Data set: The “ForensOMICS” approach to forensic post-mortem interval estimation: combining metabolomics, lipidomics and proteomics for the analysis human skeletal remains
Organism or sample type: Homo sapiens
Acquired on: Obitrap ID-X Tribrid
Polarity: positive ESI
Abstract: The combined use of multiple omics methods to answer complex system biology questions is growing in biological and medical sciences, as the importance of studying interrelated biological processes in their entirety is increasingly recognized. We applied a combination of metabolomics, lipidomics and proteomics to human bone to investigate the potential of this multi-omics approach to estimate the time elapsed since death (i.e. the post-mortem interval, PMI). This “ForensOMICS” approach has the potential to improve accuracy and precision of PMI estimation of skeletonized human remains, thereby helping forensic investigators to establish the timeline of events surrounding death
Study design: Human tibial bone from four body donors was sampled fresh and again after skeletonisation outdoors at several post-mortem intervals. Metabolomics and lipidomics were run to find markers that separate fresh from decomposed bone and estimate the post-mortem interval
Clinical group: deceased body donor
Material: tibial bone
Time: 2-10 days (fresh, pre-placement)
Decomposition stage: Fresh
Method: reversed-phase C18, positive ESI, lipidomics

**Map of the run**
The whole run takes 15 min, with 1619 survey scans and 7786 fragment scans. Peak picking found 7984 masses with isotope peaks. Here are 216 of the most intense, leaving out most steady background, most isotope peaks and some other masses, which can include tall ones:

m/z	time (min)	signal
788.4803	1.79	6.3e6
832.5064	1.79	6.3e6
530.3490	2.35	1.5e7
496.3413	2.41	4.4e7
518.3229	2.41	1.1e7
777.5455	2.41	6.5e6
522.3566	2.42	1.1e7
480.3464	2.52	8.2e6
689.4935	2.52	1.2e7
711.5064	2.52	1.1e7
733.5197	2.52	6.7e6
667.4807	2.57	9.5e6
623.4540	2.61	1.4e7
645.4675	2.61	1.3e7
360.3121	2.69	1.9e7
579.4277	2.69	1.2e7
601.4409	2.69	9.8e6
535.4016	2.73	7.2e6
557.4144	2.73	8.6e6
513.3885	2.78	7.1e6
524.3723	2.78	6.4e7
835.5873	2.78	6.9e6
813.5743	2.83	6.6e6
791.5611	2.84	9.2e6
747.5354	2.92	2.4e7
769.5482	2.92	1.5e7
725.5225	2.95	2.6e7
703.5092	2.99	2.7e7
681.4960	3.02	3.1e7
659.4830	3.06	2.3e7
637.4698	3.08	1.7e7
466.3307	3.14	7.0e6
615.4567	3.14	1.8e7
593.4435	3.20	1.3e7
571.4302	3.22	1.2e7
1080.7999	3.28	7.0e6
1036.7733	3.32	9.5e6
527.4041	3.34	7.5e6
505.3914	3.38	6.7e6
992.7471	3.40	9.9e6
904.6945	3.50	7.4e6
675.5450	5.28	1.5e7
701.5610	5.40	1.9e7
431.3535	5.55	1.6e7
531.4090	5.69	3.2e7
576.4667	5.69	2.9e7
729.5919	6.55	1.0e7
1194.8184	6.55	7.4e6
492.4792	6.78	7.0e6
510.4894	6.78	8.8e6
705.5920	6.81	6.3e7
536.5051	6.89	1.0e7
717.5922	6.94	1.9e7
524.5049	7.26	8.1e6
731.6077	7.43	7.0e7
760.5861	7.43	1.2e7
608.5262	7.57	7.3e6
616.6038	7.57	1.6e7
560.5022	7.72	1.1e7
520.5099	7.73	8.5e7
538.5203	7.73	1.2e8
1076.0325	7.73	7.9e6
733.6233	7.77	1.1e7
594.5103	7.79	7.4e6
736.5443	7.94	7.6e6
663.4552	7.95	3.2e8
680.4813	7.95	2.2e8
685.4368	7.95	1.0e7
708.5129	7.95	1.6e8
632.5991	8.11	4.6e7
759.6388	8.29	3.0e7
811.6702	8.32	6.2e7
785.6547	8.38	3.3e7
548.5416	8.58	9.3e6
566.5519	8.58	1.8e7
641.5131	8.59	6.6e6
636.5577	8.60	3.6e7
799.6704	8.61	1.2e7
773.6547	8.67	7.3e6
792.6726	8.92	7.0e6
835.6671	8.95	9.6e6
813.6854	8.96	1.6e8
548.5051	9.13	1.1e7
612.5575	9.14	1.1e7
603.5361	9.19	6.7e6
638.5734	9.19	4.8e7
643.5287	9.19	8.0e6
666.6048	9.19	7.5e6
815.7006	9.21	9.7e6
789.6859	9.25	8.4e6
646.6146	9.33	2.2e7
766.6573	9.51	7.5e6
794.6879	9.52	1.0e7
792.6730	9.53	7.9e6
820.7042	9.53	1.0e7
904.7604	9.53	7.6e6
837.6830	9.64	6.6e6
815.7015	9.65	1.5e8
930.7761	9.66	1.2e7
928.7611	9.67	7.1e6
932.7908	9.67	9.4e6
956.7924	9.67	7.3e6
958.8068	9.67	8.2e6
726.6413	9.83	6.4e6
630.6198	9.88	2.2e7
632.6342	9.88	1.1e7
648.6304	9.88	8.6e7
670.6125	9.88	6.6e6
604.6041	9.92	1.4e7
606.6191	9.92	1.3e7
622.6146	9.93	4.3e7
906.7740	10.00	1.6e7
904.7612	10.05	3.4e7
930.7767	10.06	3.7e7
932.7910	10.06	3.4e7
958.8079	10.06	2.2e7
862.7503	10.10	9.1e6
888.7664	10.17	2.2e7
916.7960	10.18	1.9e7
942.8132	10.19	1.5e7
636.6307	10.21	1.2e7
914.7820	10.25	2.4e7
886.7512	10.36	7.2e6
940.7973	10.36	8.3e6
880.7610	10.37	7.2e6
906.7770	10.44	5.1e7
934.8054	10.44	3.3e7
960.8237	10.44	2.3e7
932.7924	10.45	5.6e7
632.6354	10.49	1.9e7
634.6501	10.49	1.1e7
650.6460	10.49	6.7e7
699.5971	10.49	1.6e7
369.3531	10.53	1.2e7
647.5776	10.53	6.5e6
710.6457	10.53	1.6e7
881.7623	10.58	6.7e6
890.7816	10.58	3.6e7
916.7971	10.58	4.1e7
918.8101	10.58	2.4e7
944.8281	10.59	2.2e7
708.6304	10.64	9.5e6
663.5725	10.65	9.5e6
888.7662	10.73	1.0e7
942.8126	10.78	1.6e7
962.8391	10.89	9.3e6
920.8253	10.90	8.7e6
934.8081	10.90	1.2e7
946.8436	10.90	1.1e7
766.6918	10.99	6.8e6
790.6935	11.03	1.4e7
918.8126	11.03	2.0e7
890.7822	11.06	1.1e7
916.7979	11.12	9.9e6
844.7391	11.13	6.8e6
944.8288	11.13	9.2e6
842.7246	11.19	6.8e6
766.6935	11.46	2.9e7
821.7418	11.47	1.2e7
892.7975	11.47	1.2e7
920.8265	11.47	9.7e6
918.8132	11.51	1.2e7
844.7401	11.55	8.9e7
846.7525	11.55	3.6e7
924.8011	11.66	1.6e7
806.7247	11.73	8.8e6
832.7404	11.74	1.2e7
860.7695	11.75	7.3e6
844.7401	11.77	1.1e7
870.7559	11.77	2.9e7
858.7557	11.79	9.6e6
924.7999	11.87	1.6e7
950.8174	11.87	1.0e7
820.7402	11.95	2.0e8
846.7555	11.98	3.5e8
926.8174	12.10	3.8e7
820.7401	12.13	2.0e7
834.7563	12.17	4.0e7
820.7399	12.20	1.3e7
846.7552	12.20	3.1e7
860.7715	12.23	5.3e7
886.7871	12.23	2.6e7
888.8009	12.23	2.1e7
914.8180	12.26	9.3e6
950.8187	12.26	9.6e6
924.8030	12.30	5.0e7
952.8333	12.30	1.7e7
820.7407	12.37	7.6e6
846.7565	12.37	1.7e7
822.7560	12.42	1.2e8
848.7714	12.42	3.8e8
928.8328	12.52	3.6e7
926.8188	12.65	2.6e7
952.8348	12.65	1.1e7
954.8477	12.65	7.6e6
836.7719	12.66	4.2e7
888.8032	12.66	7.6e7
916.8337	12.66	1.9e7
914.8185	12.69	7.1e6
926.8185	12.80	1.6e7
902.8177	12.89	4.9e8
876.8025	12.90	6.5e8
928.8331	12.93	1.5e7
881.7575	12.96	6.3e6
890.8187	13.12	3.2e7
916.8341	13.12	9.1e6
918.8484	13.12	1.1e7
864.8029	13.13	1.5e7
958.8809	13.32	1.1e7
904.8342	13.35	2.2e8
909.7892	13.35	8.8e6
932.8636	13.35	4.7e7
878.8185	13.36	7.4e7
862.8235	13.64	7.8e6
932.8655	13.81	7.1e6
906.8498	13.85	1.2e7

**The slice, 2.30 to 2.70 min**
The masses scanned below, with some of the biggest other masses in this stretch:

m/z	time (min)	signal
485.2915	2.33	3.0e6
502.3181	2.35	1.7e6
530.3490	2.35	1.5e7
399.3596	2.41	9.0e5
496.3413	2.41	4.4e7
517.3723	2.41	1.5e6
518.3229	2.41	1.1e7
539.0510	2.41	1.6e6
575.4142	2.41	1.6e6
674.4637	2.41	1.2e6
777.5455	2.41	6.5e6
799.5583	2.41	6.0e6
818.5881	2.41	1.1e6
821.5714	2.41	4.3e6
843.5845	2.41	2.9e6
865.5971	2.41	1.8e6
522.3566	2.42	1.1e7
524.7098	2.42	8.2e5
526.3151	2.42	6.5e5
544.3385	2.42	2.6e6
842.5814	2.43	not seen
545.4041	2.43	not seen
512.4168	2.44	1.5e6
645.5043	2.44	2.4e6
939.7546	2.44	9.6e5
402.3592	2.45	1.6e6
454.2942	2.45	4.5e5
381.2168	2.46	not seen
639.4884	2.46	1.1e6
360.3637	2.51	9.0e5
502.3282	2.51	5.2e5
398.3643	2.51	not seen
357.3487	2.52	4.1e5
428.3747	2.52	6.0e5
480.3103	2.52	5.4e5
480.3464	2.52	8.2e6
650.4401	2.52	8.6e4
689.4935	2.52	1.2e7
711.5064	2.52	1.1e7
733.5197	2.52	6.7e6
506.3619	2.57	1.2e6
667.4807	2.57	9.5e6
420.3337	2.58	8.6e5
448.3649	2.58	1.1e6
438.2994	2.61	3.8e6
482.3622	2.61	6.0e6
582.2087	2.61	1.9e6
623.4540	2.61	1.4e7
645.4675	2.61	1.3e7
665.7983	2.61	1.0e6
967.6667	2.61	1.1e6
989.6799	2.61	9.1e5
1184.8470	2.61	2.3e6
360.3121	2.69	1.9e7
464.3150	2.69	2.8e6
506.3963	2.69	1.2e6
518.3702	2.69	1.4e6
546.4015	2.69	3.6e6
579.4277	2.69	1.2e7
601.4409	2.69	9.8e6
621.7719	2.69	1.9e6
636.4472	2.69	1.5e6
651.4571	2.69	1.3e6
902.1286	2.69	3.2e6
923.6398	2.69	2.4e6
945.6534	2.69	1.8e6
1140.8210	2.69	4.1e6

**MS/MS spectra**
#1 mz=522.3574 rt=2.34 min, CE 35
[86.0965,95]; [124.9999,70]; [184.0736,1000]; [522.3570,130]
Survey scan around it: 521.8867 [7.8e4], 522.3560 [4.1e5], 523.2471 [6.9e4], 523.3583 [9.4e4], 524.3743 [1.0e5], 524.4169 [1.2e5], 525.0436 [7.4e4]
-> lysophosphatidylcholine; LPC 18:1; C26H52NO7P; [M+H]+.
Annotated peaks: m/z 522.3570 C26H53NO7P+ (precursor); m/z 184.0736 C5H15NO4P+; m/z 124.9999 C2H6O4P+; m/z 86.0965 C5H12N+

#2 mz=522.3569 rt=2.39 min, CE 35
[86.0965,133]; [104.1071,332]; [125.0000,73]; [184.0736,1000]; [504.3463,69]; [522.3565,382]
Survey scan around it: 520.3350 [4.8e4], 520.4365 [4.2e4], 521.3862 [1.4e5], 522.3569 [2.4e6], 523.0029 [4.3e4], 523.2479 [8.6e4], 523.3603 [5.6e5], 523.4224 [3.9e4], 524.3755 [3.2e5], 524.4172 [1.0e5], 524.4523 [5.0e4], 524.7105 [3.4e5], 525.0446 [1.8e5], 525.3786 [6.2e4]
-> Fragments are those of a lysophosphatidylcholine. Mass fits LPC 18:1, C26H52NO7P, as [M+H]+. Double-bond position and branching are not determined.
Annotated peaks: m/z 522.3565 C26H53NO7P+ (precursor); m/z 504.3463 C26H51NO6P+; m/z 184.0736 C5H15NO4P+; m/z 125.0000 C2H6O4P+; m/z 104.1071 C5H14NO+; m/z 86.0965 C5H12N+

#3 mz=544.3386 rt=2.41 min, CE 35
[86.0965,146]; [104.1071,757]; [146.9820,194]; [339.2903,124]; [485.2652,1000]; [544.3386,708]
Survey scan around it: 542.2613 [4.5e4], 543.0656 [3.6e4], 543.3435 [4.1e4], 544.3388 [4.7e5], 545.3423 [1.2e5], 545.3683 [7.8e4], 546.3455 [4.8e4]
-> Comes out with scan 1, and together they fit one molecule, C26H52NO7P, as [M+H]+ there and [M+Na]+ here. That would make the ion C26H52NNaO7P+.
Annotated peaks: m/z 544.3386 C26H52NNaO7P+ (precursor); m/z 485.2652 C23H43NaO7P+; m/z 339.2903 C21H39O3+; m/z 146.9820 C2H5NaO4P+; m/z 104.1071 C5H14NO+; m/z 86.0965 C5H12N+

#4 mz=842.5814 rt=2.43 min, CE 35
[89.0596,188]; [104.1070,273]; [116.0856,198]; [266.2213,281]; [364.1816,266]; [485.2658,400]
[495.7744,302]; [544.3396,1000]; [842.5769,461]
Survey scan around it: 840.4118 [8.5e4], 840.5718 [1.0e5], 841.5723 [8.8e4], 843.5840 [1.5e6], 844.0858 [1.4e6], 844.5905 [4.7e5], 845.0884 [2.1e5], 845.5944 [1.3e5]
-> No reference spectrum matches. No confident formula. Small ions: 104.1070 C5H14NO+, 89.0596 C4H9O2+. Possible markers: 104.1070 (choline), 89.0596 (polyethylene glycol unit).

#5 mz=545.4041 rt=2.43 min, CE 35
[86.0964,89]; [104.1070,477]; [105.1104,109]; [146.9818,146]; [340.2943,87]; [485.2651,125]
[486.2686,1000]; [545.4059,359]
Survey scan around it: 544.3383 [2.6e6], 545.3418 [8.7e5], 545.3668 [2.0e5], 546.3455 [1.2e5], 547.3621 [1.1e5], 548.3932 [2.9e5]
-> Best ion formula, uncertain: C28H58NaO8+. This ion alone may not settle the call. Much of the strong signal is not assigned to this ion.

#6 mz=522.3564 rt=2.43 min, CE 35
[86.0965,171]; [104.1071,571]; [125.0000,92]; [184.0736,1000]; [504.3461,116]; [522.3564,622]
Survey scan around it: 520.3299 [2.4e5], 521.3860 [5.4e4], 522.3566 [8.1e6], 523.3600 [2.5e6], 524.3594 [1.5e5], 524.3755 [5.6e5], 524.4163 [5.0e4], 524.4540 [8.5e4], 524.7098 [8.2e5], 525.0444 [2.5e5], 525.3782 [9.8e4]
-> lysophosphatidylcholine; LPC 18:1; C26H52NO7P; [M+H]+. The chain is known only by its carbons and double bonds.
Annotated peaks: m/z 522.3564 C26H53NO7P+ (precursor); m/z 504.3461 C26H51NO6P+; m/z 184.0736 C5H15NO4P+; m/z 125.0000 C2H6O4P+; m/z 104.1071 C5H14NO+; m/z 86.0965 C5H12N+

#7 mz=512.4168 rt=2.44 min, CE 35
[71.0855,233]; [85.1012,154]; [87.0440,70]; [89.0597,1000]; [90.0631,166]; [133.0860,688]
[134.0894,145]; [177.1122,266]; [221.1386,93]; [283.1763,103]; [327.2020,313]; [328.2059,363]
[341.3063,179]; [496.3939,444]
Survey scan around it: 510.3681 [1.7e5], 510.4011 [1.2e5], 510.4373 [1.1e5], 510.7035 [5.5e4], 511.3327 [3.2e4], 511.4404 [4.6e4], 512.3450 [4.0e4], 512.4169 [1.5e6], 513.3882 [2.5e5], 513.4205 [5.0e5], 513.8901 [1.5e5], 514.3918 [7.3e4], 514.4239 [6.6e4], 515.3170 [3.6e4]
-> Likely formula C26H54O8 ([M+NH4]+, ion C26H58NO8+). A better scan would help confirm this. (p = 0.92).
Structure candidates for C26H54O8 [M+NH4]+, most likely first: Dodecylheptaglycol, CCCCCCCCCCCCOCCOCCOCCOCCOCCOCCOCCO (0.42); something else (0.58)
Annotated peaks: m/z 327.2020 C14H31O8+; m/z 283.1763 C12H27O7+; m/z 221.1386 C10H21O5+; m/z 177.1122 C8H17O4+; m/z 89.0597 C4H9O2+; m/z 87.0440 C4H7O2+; m/z 85.1012 C6H13+; m/z 71.0855 C5H11+

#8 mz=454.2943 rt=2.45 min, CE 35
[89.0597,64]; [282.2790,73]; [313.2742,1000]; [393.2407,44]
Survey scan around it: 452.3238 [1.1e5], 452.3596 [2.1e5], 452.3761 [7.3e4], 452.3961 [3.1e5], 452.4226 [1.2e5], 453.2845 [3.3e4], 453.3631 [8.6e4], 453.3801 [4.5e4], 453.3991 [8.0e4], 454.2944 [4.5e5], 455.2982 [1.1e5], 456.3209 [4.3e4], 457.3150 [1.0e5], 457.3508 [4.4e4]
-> [M+H]+ of LPE 16:0, C21H44NO7P (rule-based lipid annotation).
Annotated peaks: m/z 393.2407 C19H38O6P+; m/z 313.2742 C19H37O3+; m/z 282.2790 C18H36NO+; m/z 89.0597 C4H9O2+

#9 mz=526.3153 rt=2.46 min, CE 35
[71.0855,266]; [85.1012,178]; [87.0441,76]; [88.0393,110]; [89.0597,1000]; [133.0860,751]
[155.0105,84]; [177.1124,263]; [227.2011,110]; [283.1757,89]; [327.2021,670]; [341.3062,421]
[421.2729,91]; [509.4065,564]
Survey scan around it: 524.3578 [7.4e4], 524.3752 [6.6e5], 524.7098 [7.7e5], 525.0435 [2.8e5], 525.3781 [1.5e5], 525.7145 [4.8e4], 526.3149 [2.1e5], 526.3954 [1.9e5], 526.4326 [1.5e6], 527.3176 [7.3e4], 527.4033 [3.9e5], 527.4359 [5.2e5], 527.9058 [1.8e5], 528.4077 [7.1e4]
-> A weak lead: LPS 18:0, C24H48NO9P, [M+H]+. (p = 0.51) The spectrum may be mixed.
Annotated peaks: m/z 421.2729 C21H42O6P+; m/z 341.3062 C21H41O3+; m/z 227.2011 C14H27O2+; m/z 177.1124 C8H17O4+; m/z 155.0105 C3H8O5P+; m/z 89.0597 C4H9O2+; m/z 88.0393 C3H6NO2+; m/z 87.0441 C4H7O2+; m/z 85.1012 C6H13+; m/z 71.0855 C5H11+

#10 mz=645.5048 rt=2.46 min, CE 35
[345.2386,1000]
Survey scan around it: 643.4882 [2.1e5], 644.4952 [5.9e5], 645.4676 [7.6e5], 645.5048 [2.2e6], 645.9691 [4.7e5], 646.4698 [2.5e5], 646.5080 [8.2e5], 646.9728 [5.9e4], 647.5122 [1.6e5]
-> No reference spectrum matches. Ranked ion formulas (unconfirmed): C35H69N2O8+, score 0.50.

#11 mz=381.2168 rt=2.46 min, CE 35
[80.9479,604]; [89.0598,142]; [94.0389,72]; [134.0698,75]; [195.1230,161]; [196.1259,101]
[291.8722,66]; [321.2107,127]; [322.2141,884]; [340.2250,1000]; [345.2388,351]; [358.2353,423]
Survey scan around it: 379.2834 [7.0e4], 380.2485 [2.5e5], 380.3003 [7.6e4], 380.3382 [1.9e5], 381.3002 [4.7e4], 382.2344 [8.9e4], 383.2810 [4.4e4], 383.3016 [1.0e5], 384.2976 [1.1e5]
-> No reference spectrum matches. No confident formula. Neutral losses: HCl to 345.2388. Small ions: 89.0598 C4H9O2+.

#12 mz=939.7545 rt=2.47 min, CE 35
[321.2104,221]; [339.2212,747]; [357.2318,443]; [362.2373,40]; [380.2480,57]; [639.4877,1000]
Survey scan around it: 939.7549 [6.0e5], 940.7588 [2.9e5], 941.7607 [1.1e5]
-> A weak lead: PC 46:4, C54H100NO8P, [M+NH4]+. A better scan would help confirm this. (p = 0.60).
Annotated peaks: m/z 639.4877 C36H68N2O5P+; m/z 357.2318 C25H29N2+

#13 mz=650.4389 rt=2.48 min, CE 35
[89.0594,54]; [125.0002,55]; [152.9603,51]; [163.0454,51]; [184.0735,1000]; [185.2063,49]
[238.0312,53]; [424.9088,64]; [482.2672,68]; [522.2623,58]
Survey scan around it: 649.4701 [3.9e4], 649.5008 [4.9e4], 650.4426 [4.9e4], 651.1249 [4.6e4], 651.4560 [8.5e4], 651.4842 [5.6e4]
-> Probably PC 25:1;O, C33H64NO9P, as [M+H]+. (p = 0.81).
Annotated peaks: m/z 184.0735 C5H15NO4P+; m/z 125.0002 C2H6O4P+

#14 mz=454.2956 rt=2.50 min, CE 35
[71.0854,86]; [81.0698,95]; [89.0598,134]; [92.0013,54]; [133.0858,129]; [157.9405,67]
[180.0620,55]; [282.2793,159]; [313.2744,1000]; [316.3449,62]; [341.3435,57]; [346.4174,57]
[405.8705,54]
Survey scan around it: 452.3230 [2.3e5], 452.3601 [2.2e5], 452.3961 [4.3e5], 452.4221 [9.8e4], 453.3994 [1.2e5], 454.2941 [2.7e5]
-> Level 3: LPE 16:0 | C21H44NO7P | [M+H]+. Branching and the place of the chain on the backbone are not determined.
Annotated peaks: m/z 313.2744 C19H37O3+; m/z 282.2793 C18H36NO+; m/z 89.0598 C4H9O2+; m/z 81.0698 C6H9+; m/z 71.0854 C5H11+

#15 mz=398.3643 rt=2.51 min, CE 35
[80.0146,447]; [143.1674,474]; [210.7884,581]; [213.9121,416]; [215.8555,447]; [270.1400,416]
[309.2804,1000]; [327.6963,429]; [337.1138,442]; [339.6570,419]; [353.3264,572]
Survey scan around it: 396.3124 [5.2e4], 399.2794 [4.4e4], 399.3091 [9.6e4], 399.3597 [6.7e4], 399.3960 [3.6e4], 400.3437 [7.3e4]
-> Best ion formula, uncertain: C24H48NO3+. Much of the strong signal is not assigned to this ion.

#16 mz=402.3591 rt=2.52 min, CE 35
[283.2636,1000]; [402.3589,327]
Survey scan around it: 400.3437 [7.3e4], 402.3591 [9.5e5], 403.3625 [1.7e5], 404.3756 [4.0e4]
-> Ion formula C23H48NO4+; adduct and structure open. (p = 0.99).
Annotated peaks: m/z 402.3589 C23H48NO4+ (precursor); m/z 283.2636 C18H35O2+

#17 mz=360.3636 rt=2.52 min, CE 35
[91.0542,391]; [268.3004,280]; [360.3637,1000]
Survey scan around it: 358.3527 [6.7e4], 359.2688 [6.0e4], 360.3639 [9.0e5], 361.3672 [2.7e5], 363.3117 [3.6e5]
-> [M]+ of C25H46N; probably Cetalkonium, CCCCCCCCCCCCCCCC[N+](C)(C)Cc1ccccc1 or a near isomer. (p = 0.83).
Structure candidates for C25H46N [M]+, most likely first: Cetalkonium, CCCCCCCCCCCCCCCC[N+](C)(C)Cc1ccccc1 (0.34); benzyl-ethyl-methyl-pentadecylazanium, CCCCCCCCCCCCCCC[N+](C)(CC)Cc1ccccc1 (0.06); something else (0.60)
Annotated peaks: m/z 360.3637 C25H46N+ (precursor); m/z 268.3004 C18H38N+; m/z 91.0542 C7H7+

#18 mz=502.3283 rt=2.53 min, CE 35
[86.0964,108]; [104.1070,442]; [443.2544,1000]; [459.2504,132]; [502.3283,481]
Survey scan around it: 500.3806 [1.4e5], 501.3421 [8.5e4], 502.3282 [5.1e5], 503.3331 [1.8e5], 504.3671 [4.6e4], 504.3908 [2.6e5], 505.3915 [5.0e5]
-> Likely formula C24H50NO6P ([M+Na]+, ion C24H50NNaO6P+). (p = 0.97).
Annotated peaks: m/z 502.3283 C24H50NNaO6P+ (precursor); m/z 443.2544 C21H41NaO6P+; m/z 104.1070 C5H14NO+; m/z 86.0964 C5H12N+

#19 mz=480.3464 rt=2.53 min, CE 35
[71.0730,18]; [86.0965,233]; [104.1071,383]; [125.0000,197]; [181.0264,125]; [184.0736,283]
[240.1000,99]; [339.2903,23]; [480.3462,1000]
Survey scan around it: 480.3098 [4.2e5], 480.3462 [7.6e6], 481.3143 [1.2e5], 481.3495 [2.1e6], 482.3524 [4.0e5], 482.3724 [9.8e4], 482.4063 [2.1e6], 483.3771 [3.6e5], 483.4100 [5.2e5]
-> Appears at about the same time as scan 18, and together they fit one molecule, C24H50NO6P, as [M+Na]+ there and [M+H]+ here. The ion is then C24H51NO6P+.
Annotated peaks: m/z 480.3462 C24H51NO6P+ (precursor); m/z 339.2903 C21H39O3+; m/z 240.1000 C8H19NO5P+; m/z 184.0736 C5H15NO4P+; m/z 181.0264 C5H10O5P+; m/z 125.0000 C2H6O4P+; m/z 104.1071 C5H14NO+; m/z 86.0965 C5H12N+

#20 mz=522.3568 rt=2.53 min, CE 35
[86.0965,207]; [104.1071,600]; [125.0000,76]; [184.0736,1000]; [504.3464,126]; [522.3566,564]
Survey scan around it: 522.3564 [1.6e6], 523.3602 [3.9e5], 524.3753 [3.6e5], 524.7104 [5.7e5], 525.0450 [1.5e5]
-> LPC 18:1, C26H52NO7P, [M+H]+; lysophosphatidylcholine by its class-specific fragments.
Annotated peaks: m/z 522.3566 C26H53NO7P+ (precursor); m/z 504.3464 C26H51NO6P+; m/z 184.0736 C5H15NO4P+; m/z 125.0000 C2H6O4P+; m/z 104.1071 C5H14NO+; m/z 86.0965 C5H12N+

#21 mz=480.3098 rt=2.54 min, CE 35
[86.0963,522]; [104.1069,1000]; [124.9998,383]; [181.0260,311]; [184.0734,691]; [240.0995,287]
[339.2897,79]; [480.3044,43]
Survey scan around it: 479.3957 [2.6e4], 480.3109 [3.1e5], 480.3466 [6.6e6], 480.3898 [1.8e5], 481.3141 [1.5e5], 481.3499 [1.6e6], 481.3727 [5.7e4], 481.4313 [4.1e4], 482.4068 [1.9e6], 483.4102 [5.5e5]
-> Ion formula C23H47NO7P+; adduct and structure open. (p = 1.00). Likely class: Glycerophospholipids.
Annotated peaks: m/z 480.3044 C23H47NO7P+ (precursor); m/z 339.2897 C21H39O3+; m/z 240.0995 C8H19NO5P+; m/z 184.0734 C5H15NO4P+; m/z 181.0260 C5H10O5P+; m/z 124.9998 C2H6O4P+; m/z 104.1069 C5H14NO+; m/z 86.0963 C5H12N+

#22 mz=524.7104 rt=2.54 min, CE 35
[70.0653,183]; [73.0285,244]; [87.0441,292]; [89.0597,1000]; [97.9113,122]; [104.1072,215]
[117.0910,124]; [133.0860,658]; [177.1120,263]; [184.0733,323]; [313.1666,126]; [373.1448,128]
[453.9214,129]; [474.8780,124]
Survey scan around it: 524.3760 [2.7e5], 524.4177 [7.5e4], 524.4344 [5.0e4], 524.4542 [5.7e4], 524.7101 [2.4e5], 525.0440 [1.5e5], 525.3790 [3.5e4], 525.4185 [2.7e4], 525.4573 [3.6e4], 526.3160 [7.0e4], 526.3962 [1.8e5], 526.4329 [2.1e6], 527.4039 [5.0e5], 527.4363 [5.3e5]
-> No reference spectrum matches. No confident formula. Small ions: 117.0910 C6H13O2+, 104.1072 C5H14NO+, 89.0597 C4H9O2+, 87.0441 C4H7O2+, 73.0285 C3H5O2+, 70.0653 C4H8N+. Possible markers: 104.1072 (choline), 89.0597 (polyethylene glycol unit), 70.0653 (proline immonium). The spectrum may be mixed.

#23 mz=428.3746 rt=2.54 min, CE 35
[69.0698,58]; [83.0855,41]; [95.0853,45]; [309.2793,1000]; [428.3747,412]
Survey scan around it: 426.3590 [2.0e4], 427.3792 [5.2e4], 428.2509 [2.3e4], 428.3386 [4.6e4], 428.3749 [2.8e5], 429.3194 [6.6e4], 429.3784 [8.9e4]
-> Ion formula C25H50NO4+; adduct and structure open. (p = 1.00).
Annotated peaks: m/z 428.3747 C25H50NO4+ (precursor); m/z 309.2793 C20H37O2+; m/z 95.0853 C7H11+; m/z 83.0855 C6H11+; m/z 69.0698 C5H9+

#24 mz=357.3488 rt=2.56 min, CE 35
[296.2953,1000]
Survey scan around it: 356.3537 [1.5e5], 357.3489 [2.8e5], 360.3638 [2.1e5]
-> [M+H]+ of C21H44N2O2; a weak lead is 3-(hexadecanoylamino)-N,N-dimethylpropan-1-amine oxide, CCCCCCCCCCCCCCCC(=O)NCCC[N+](C)(C)[O-] or something close to it. (p = 0.50).
Annotated peaks: m/z 296.2953 C19H38NO+

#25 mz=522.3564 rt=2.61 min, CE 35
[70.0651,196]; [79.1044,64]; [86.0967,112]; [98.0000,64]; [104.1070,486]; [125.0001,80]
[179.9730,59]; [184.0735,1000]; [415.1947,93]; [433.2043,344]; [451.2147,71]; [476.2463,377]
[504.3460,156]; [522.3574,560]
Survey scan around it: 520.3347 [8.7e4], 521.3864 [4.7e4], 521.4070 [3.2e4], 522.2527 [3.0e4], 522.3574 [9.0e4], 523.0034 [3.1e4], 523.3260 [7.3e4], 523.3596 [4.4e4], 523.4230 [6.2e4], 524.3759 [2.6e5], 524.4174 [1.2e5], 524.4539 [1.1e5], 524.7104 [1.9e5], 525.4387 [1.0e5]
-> lysophosphatidylcholine; LPC 18:1; C26H52NO7P; [M+H]+. Double-bond position and branching are not determined.
Annotated peaks: m/z 522.3574 C26H53NO7P+ (precursor); m/z 504.3460 C26H51NO6P+; m/z 184.0735 C5H15NO4P+; m/z 125.0001 C2H6O4P+; m/z 104.1070 C5H14NO+; m/z 86.0967 C5H12N+; m/z 70.0651 C4H8N+

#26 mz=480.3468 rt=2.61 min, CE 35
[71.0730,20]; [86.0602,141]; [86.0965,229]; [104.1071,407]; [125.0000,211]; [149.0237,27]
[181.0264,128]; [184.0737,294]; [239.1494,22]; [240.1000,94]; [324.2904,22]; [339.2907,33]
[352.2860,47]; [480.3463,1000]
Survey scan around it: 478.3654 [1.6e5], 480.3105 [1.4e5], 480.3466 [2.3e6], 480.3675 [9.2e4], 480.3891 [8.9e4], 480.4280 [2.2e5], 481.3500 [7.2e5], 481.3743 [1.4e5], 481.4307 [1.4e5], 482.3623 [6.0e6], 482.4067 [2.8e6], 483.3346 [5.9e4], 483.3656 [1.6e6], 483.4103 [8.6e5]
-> Comes out with scan 18, and the two masses fit one molecule, C24H50NO6P, as [M+Na]+ there and [M+H]+ here. That would make the ion C24H51NO6P+.
Annotated peaks: m/z 480.3463 C24H51NO6P+ (precursor); m/z 352.2860 C21H38NO3+; m/z 339.2907 C21H39O3+; m/z 324.2904 C20H38NO2+; m/z 240.1000 C8H19NO5P+; m/z 184.0737 C5H15NO4P+; m/z 181.0264 C5H10O5P+; m/z 149.0237 C8H5O3+; m/z 125.0000 C2H6O4P+; m/z 104.1071 C5H14NO+; m/z 86.0965 C5H12N+; m/z 86.0602 C4H8NO+

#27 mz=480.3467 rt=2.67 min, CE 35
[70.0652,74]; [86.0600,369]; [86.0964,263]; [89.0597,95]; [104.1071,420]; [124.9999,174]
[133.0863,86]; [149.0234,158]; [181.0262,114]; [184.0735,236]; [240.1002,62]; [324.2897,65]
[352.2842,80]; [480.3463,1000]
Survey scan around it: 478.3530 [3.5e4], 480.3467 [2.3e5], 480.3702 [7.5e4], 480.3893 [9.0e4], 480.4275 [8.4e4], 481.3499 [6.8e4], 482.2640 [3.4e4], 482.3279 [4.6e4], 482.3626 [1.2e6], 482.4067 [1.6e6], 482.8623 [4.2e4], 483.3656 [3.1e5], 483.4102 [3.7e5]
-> Appears at about the same time as scan 18, and together they fit one molecule, C24H50NO6P, as [M+Na]+ there and [M+H]+ here. The ion is then C24H51NO6P+.
Annotated peaks: m/z 480.3463 C24H51NO6P+ (precursor); m/z 352.2842 C21H38NO3+; m/z 324.2897 C20H38NO2+; m/z 240.1002 C8H19NO5P+; m/z 184.0735 C5H15NO4P+; m/z 181.0262 C5H10O5P+; m/z 149.0234 C8H5O3+; m/z 124.9999 C2H6O4P+; m/z 104.1071 C5H14NO+; m/z 86.0964 C5H12N+; m/z 86.0600 C4H8NO+; m/z 70.0652 C4H8N+

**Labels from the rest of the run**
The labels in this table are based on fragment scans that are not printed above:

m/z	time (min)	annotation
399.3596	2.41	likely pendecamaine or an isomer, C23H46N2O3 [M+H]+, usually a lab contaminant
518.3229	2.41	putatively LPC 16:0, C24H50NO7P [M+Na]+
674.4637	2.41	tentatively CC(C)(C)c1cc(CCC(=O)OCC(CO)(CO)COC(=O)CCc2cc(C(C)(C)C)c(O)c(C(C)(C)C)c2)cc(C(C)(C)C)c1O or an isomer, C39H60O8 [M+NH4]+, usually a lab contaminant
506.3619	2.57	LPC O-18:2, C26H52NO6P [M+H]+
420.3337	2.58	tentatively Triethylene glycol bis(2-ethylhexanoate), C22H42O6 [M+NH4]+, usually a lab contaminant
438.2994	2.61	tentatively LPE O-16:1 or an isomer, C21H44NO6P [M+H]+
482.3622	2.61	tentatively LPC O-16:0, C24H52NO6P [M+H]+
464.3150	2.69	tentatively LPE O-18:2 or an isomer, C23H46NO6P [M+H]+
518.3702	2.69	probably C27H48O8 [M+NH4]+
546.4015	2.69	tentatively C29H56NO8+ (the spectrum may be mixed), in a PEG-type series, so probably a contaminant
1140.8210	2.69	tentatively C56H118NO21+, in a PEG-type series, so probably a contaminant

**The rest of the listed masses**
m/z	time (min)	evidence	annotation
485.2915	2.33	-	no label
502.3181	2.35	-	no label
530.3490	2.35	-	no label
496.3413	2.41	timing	probably [M+H]+ of the molecule that gives 518.3229 (putatively LPC 16:0)
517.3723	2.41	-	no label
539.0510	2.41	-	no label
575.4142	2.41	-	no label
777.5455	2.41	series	likely a PEG-type polymer or detergent, one of a series with steps of C2H4O
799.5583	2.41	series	likely a PEG-type polymer or detergent, one of a series with steps of C2H4O
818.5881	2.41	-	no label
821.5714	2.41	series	likely a PEG-type polymer or detergent, one of a series with steps of C2H4O
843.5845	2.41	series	likely a PEG-type polymer or detergent, one of a series with steps of C2H4O
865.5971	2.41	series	likely a PEG-type polymer or detergent, one of a series with steps of C2H4O
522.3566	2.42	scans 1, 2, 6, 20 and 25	LPC 18:1, C26H52NO7P [M+H]+
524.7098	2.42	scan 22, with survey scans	probably an isotope peak of 524.3754
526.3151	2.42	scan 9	tentatively LPS 18:0, C24H48NO9P [M+H]+ (the spectrum may be mixed)
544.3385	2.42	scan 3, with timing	probably [M+Na]+ of the molecule that gives 522.3566 (LPC 18:1)
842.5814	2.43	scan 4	no label
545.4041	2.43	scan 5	tentatively C28H58NaO8+ (the spectrum may be mixed) (not in the survey scan, so doubtful)
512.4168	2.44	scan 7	probably C26H54O8 [M+NH4]+
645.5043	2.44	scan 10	no label
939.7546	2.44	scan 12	tentatively PC 46:4, C54H100NO8P [M+NH4]+
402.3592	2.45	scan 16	C23H48NO4+
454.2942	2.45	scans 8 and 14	LPE 16:0, C21H44NO7P [M+H]+
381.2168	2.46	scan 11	no label
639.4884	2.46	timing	probably an in-source fragment of the molecule that gives 939.7546 (tentatively PC 46:4)
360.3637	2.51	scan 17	likely Cetalkonium or an isomer, C25H46N [M]+, usually a lab contaminant
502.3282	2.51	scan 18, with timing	probably [M+Na]+ of the molecule that gives 480.3464 (C24H50NO6P)
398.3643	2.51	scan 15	tentatively C24H48NO3+ (the spectrum may be mixed) (not in the survey scan, so doubtful)
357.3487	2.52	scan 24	tentatively 3-(hexadecanoylamino)-N,N-dimethylpropan-1-amine oxide or an isomer, C21H44N2O2 [M+H]+, usually a lab contaminant
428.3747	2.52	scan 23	C25H50NO4+
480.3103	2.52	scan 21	C23H47NO7P+
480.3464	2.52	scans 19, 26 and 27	probably C24H50NO6P [M+H]+
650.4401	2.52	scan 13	likely PC 25:1;O, C33H64NO9P [M+H]+
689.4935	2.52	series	likely a PEG-type polymer or detergent, one of a series with steps of C2H4O
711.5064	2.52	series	likely a PEG-type polymer or detergent, one of a series with steps of C2H4O
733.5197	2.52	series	likely a PEG-type polymer or detergent, one of a series with steps of C2H4O
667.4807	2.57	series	likely a PEG-type polymer or detergent, one of a series with steps of C2H4O
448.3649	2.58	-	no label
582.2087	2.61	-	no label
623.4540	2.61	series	likely a PEG-type polymer or detergent, one of a series with steps of C2H4O
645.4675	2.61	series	likely a PEG-type polymer or detergent, one of a series with steps of C2H4O
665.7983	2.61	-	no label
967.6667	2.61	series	likely a PEG-type polymer or detergent, one of a series with steps of C2H4O
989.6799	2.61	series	likely a PEG-type polymer or detergent, one of a series with steps of C2H4O
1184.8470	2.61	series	likely a PEG-type polymer or detergent, one of a series with steps of C2H4O
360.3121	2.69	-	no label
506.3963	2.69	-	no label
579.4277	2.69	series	likely a PEG-type polymer or detergent, one of a series with steps of C2H4O
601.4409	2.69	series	likely a PEG-type polymer or detergent, one of a series with steps of C2H4O
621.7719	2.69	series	likely a PEG-type polymer or detergent, one of a series with steps of C2H4O
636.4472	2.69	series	likely a PEG-type polymer or detergent, one of a series with steps of C2H4O
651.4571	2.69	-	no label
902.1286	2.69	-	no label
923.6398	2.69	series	likely a PEG-type polymer or detergent, one of a series with steps of C2H4O
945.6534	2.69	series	likely a PEG-type polymer or detergent, one of a series with steps of C2H4O

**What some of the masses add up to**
- At 2.41 min, 2 masses probably come from one molecule, putatively LPC 16:0 (C24H50NO7P): 518.3229 [M+Na]+ and 496.3413 [M+H]+.
- At 2.42 min, 2 masses probably come from one molecule, LPC 18:1 (C26H52NO7P): 522.3566 [M+H]+ and 544.3385 [M+Na]+.
- At 2.44 min, 2 masses probably come from one molecule, tentatively PC 46:4 (C54H100NO8P): 939.7546 [M+NH4]+ and 639.4884 fragment.
- At 2.52 min, 2 masses probably come from one molecule, C24H50NO6P: 480.3464 [M+H]+ and 502.3282 [M+Na]+.